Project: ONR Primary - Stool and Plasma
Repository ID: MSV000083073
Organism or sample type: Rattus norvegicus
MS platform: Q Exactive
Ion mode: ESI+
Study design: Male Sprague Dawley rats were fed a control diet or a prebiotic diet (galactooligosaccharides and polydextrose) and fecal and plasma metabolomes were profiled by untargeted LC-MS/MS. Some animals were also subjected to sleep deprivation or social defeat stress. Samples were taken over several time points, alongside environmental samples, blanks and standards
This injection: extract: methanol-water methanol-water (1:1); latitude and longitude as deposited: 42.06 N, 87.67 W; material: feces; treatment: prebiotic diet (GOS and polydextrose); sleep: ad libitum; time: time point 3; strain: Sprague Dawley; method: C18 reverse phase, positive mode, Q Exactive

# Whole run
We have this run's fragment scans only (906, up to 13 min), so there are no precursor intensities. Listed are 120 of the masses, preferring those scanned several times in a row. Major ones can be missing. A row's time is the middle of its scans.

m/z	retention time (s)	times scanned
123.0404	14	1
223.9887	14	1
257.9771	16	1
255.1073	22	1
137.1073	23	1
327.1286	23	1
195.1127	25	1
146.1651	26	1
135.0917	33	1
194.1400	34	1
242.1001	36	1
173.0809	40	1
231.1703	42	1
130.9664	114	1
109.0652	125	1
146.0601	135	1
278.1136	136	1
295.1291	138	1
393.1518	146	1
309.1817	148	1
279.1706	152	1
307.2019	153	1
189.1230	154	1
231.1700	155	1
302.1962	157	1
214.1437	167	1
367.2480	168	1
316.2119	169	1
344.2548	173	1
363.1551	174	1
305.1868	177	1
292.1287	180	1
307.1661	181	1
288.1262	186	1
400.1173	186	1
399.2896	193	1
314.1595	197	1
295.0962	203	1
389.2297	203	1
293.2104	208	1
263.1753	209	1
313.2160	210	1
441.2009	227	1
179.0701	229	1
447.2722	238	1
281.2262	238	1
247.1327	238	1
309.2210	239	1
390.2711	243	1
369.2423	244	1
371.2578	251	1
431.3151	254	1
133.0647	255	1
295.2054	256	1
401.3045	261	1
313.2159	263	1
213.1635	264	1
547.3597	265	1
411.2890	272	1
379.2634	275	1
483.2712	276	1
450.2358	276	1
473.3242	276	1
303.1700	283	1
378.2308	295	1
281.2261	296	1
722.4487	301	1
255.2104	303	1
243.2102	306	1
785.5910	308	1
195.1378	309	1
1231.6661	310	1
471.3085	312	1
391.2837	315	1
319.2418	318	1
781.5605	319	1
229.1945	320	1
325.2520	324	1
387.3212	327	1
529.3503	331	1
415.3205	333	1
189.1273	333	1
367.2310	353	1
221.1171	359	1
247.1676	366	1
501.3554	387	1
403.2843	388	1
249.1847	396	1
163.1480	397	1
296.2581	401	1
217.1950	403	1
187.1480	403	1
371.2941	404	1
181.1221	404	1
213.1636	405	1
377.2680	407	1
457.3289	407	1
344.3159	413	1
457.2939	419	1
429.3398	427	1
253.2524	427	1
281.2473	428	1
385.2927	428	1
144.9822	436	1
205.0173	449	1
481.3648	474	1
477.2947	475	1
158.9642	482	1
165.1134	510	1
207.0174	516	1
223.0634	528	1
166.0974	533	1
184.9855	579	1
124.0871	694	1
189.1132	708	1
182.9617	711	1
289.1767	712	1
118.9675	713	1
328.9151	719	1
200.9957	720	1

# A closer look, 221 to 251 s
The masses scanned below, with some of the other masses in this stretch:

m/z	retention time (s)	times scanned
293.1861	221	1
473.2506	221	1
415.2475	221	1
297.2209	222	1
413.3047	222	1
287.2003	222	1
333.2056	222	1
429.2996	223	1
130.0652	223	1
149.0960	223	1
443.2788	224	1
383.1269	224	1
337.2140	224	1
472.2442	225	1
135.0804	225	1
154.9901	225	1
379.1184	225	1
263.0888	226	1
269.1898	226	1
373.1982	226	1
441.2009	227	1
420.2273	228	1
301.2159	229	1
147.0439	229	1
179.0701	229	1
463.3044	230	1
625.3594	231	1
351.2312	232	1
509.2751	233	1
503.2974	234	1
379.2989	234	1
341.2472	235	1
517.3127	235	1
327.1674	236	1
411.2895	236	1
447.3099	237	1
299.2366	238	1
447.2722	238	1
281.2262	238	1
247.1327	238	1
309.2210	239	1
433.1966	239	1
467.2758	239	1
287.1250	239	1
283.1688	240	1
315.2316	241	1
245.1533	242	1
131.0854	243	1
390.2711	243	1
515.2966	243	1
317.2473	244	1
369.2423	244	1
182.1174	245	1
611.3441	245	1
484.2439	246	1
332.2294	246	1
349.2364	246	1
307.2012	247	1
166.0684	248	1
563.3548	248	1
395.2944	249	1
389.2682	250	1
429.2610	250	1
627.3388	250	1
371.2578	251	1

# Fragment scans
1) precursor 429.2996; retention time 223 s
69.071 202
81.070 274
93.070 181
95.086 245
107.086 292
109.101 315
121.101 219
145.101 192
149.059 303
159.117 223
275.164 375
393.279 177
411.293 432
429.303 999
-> Ion formula C27H41O4+; adduct and structure open. (p = 1.00)

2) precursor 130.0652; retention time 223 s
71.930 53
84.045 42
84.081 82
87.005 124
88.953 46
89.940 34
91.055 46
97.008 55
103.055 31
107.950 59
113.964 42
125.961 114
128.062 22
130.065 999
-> Tentative composition C9H8N+.

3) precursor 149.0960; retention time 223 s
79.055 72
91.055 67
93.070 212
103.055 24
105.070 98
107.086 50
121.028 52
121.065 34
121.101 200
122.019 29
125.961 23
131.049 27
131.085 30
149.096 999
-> Ion formula C10H13O+; adduct and structure open. (p = 1.00)

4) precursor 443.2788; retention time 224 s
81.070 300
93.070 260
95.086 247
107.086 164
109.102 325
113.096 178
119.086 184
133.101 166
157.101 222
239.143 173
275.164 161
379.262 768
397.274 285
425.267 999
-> Ion formula C27H39O5+; adduct and structure open. (p = 1.00)

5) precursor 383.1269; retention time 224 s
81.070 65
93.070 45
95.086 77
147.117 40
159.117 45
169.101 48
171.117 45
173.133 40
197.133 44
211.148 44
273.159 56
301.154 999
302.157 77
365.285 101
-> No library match. Tentative formulas, best first: C17H23N2O6S+, score 0.49. Low-mass fragments fit 95.086 C7H11+, 81.070 C6H9+.

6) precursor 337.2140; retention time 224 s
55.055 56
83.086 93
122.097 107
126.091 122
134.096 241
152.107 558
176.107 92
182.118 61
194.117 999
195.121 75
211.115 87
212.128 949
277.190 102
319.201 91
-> Ion formula C21H30NaO2+; adduct and structure open. This ion alone may not settle the call. Much of the strong signal is not assigned to this ion.

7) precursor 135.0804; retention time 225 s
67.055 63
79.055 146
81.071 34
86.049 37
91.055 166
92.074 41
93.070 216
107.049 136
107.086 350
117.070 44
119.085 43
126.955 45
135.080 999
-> Ion formula C9H11O+; adduct and structure open. (p = 1.00)

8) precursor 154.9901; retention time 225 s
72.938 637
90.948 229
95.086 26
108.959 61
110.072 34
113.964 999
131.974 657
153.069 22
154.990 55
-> Likely inorganic or metal-containing ion. (p = 0.80)

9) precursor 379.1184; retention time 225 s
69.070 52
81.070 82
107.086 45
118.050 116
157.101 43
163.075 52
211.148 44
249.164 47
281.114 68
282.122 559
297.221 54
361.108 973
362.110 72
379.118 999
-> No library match. No formula scored well. Mass differences fit H2O to 361.108. Low-mass fragments fit 118.050 C4H8NO3+, 81.070 C6H9+, 69.070 C5H9+.

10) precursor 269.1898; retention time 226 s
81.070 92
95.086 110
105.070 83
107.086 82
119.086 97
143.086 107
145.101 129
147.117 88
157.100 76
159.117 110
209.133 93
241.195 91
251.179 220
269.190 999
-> Ion formula C19H25O+; adduct and structure open. (p = 1.00)

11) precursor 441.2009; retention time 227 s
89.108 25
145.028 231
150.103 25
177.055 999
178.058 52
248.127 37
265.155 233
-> Tentative: Diferuloyl putrescine (C24H28N2O6, [M+H]+), COc1cc(C=CC(=O)NCCCCNC(=O)C=Cc2ccc(O)c(OC)c2)ccc1O, or a close isomer. Belongs to Benzenoids > Phenols.

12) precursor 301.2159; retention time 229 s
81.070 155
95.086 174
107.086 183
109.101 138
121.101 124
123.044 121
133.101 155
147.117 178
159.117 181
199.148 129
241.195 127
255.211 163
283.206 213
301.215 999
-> Ion formula C20H29O2+; adduct and structure open. (p = 0.99)

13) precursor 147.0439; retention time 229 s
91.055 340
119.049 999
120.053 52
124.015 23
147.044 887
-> Ion formula C9H7O2+; adduct and structure open. Possibly formed in the source. (p = 1.00)

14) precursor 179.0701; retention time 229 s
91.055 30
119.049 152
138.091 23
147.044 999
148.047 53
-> Ion formula C10H11O3+; adduct and structure open. (p = 1.00) Class: Cinnamic acids and derivatives.

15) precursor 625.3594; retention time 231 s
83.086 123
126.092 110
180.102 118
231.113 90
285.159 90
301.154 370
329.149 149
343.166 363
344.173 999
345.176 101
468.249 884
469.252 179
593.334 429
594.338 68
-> Ion C34H49N4O7+, likely [M+H]+ of C34H48N4O7; structure open. (p = 0.97) Class: Tetrapyrroles and derivatives.

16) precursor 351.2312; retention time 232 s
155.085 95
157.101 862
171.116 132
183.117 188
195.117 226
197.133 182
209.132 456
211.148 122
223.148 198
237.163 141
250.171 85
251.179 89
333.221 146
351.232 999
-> Ion formula C24H31O2+; adduct and structure open. (p = 0.96)

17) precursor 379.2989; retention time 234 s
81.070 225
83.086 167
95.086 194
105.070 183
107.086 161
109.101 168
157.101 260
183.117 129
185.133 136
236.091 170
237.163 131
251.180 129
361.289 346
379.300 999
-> Ion formula C27H39O+; adduct and structure open. (p = 1.00) Class: Steroids and steroid derivatives.

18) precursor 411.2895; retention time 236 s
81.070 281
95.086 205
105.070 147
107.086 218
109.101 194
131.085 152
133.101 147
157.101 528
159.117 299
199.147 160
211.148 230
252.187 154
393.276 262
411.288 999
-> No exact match. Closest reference: Iloprost, CC#CCC(C)C(O)C=CC1C(O)CC2CC(=CCCCC(=O)O)CC21 ([M+H-H2O]+ 343.2268), shifted by +68.0626 (+C5H8). That gives C27H39O3+. The link is tentative.

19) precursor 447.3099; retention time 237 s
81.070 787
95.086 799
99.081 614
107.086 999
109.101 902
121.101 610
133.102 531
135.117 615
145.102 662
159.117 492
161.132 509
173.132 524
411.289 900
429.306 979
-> Ion formula C27H43O5+; adduct and structure open. (p = 1.00) Class: Steroids and steroid derivatives.

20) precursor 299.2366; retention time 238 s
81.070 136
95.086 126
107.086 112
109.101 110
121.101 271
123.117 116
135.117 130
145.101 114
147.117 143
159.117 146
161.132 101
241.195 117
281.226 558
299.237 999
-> Ion formula C21H31O+; adduct and structure open. (p = 1.00). Class: Steroids and steroid derivatives.
Possible structures for C21H32O2 [M+H-H2O]+ (probability):
5beta-pregnan-3,20-dione, CC(=O)C1CCC2C3CCC4CC(=O)CCC4(C)C3CCC12C, p=0.24
C=C1CCC2C3CCC4CC(C)(O)CCC4(C=O)C3CCC12C, p=0.04
something else, p=0.72

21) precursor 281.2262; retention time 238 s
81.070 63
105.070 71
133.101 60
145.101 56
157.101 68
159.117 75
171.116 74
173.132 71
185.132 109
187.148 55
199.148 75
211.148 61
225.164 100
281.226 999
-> Ion formula C21H29+; adduct and structure open. (p = 1.00)

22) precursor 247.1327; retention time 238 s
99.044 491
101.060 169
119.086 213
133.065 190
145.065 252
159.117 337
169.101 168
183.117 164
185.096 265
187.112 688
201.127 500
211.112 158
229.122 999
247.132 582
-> Ion formula C15H19O3+; adduct and structure open. (p = 1.00)

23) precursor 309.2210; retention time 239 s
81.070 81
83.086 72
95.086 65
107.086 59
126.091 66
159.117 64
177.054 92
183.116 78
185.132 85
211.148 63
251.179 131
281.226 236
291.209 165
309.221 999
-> Ion formula C22H29O+; adduct and structure open. (p = 0.97)

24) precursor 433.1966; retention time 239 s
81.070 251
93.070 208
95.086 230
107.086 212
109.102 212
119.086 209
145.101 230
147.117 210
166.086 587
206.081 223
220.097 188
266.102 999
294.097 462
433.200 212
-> Ion formula C22H29N2O7+; adduct and structure open. (p = 0.92)

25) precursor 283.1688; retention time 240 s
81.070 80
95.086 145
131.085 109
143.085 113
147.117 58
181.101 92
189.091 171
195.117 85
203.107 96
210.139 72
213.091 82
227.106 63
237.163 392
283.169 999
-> Ion formula C19H23O2+; adduct and structure open. (p = 0.90)

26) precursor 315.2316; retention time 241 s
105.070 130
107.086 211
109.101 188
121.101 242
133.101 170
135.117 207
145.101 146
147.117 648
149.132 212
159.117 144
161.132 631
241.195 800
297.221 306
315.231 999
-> Ion formula C21H31O2+; adduct and structure open. (p = 1.00)

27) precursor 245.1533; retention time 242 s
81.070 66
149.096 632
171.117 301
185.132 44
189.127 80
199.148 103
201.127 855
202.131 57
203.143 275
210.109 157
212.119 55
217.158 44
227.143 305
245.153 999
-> Ion formula C16H21O2+; adduct and structure open. (p = 1.00)

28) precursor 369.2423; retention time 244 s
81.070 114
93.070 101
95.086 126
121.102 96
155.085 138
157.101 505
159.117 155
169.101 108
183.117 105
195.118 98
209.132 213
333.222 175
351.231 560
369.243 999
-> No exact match. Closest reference: Muricholic acid, CC(CCC(=O)O)C1CCC2C3C(O)C(O)C4CC(O)CCC4(C)C3CCC12C ([M+H-2H2O]+ 373.2737), shifted by -4.0313 (-H4). That gives C24H33O3+. The link is tentative.

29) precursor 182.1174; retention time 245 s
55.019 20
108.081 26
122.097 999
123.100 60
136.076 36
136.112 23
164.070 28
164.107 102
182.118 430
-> Ion formula C10H16NO2+; adduct and structure open. (p = 1.00)

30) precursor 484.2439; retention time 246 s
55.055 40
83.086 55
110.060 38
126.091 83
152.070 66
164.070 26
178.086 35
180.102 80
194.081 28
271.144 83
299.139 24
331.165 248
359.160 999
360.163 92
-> Ion formula C26H34N3O6+; adduct and structure open. (p = 0.98) Class: Tetrapyrroles and derivatives.

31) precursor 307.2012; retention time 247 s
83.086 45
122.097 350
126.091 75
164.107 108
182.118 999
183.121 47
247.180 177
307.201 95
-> Tentative composition C17H27N2O3+. (p = 0.51)

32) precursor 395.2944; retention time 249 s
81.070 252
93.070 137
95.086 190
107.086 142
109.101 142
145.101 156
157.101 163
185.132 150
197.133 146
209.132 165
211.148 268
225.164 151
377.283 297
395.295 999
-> Ion formula C27H39O2+; adduct and structure open. (p = 1.00). Class: Steroids and steroid derivatives.
Possible structures for C27H40O3 [M+H-H2O]+ (probability):
Calcipotriol, C=C1C(=CC=C2CCCC3(C)C2CCC3C(C)C=CC(O)C2CC2)CC(O)CC1O, p=0.12
something else, p=0.88

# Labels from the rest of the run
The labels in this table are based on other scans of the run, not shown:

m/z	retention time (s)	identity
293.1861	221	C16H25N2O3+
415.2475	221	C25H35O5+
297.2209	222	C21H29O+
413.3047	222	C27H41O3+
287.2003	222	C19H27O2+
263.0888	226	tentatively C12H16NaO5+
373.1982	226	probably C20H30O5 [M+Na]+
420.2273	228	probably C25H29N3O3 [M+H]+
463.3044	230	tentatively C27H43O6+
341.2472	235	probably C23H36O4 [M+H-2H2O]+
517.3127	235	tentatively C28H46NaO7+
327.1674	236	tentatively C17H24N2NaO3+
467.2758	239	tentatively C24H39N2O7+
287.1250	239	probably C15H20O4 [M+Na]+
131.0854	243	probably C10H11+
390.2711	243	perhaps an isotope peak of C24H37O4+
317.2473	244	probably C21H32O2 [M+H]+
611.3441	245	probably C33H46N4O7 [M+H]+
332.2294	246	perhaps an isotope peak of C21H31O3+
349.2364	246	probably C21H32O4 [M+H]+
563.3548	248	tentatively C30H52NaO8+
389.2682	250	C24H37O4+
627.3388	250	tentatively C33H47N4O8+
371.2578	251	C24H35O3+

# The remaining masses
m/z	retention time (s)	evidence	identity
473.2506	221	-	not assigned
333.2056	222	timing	probably [M+H-H2O]+ of the molecule that gives 373.1982 (C20H30O5)
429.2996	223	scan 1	C27H41O4+
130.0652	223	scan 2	tentatively C9H8N+
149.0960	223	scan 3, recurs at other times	C10H13O+ (perhaps background, or a peak's tail)
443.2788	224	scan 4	C27H39O5+
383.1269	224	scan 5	not assigned
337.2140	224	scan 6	probably C21H30NaO2+ (the spectrum may be mixed)
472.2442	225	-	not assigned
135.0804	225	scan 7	C9H11O+
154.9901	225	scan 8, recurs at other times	probably an inorganic or metal-containing ion (perhaps background, or a peak's tail)
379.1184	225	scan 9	not assigned
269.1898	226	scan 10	C19H25O+
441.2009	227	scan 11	tentatively Diferuloyl putrescine or an isomer, C24H28N2O6 [M+H]+
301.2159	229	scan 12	C20H29O2+
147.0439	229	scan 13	C9H7O2+
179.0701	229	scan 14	C10H11O3+
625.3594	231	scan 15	probably C34H48N4O7 [M+H]+
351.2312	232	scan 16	C24H31O2+
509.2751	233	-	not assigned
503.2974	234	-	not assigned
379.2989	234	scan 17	C27H39O+
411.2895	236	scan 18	C27H39O3+
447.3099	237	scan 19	C27H43O5+
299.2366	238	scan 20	C21H31O+
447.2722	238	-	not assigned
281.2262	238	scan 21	C21H29+
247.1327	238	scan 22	C15H19O3+
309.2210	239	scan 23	C22H29O+
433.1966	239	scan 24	C22H29N2O7+
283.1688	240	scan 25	C19H23O2+
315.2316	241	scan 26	C21H31O2+
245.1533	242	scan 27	C16H21O2+
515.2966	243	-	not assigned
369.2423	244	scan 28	C24H33O3+
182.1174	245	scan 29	C10H16NO2+
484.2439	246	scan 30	C26H34N3O6+
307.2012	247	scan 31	tentatively C17H27N2O3+
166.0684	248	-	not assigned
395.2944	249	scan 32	C27H39O2+
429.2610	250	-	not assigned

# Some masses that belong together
- At 226 s, 2 masses probably come from one molecule, C20H30O5: 373.1982 [M+Na]+ and 333.2056 [M+H-H2O]+.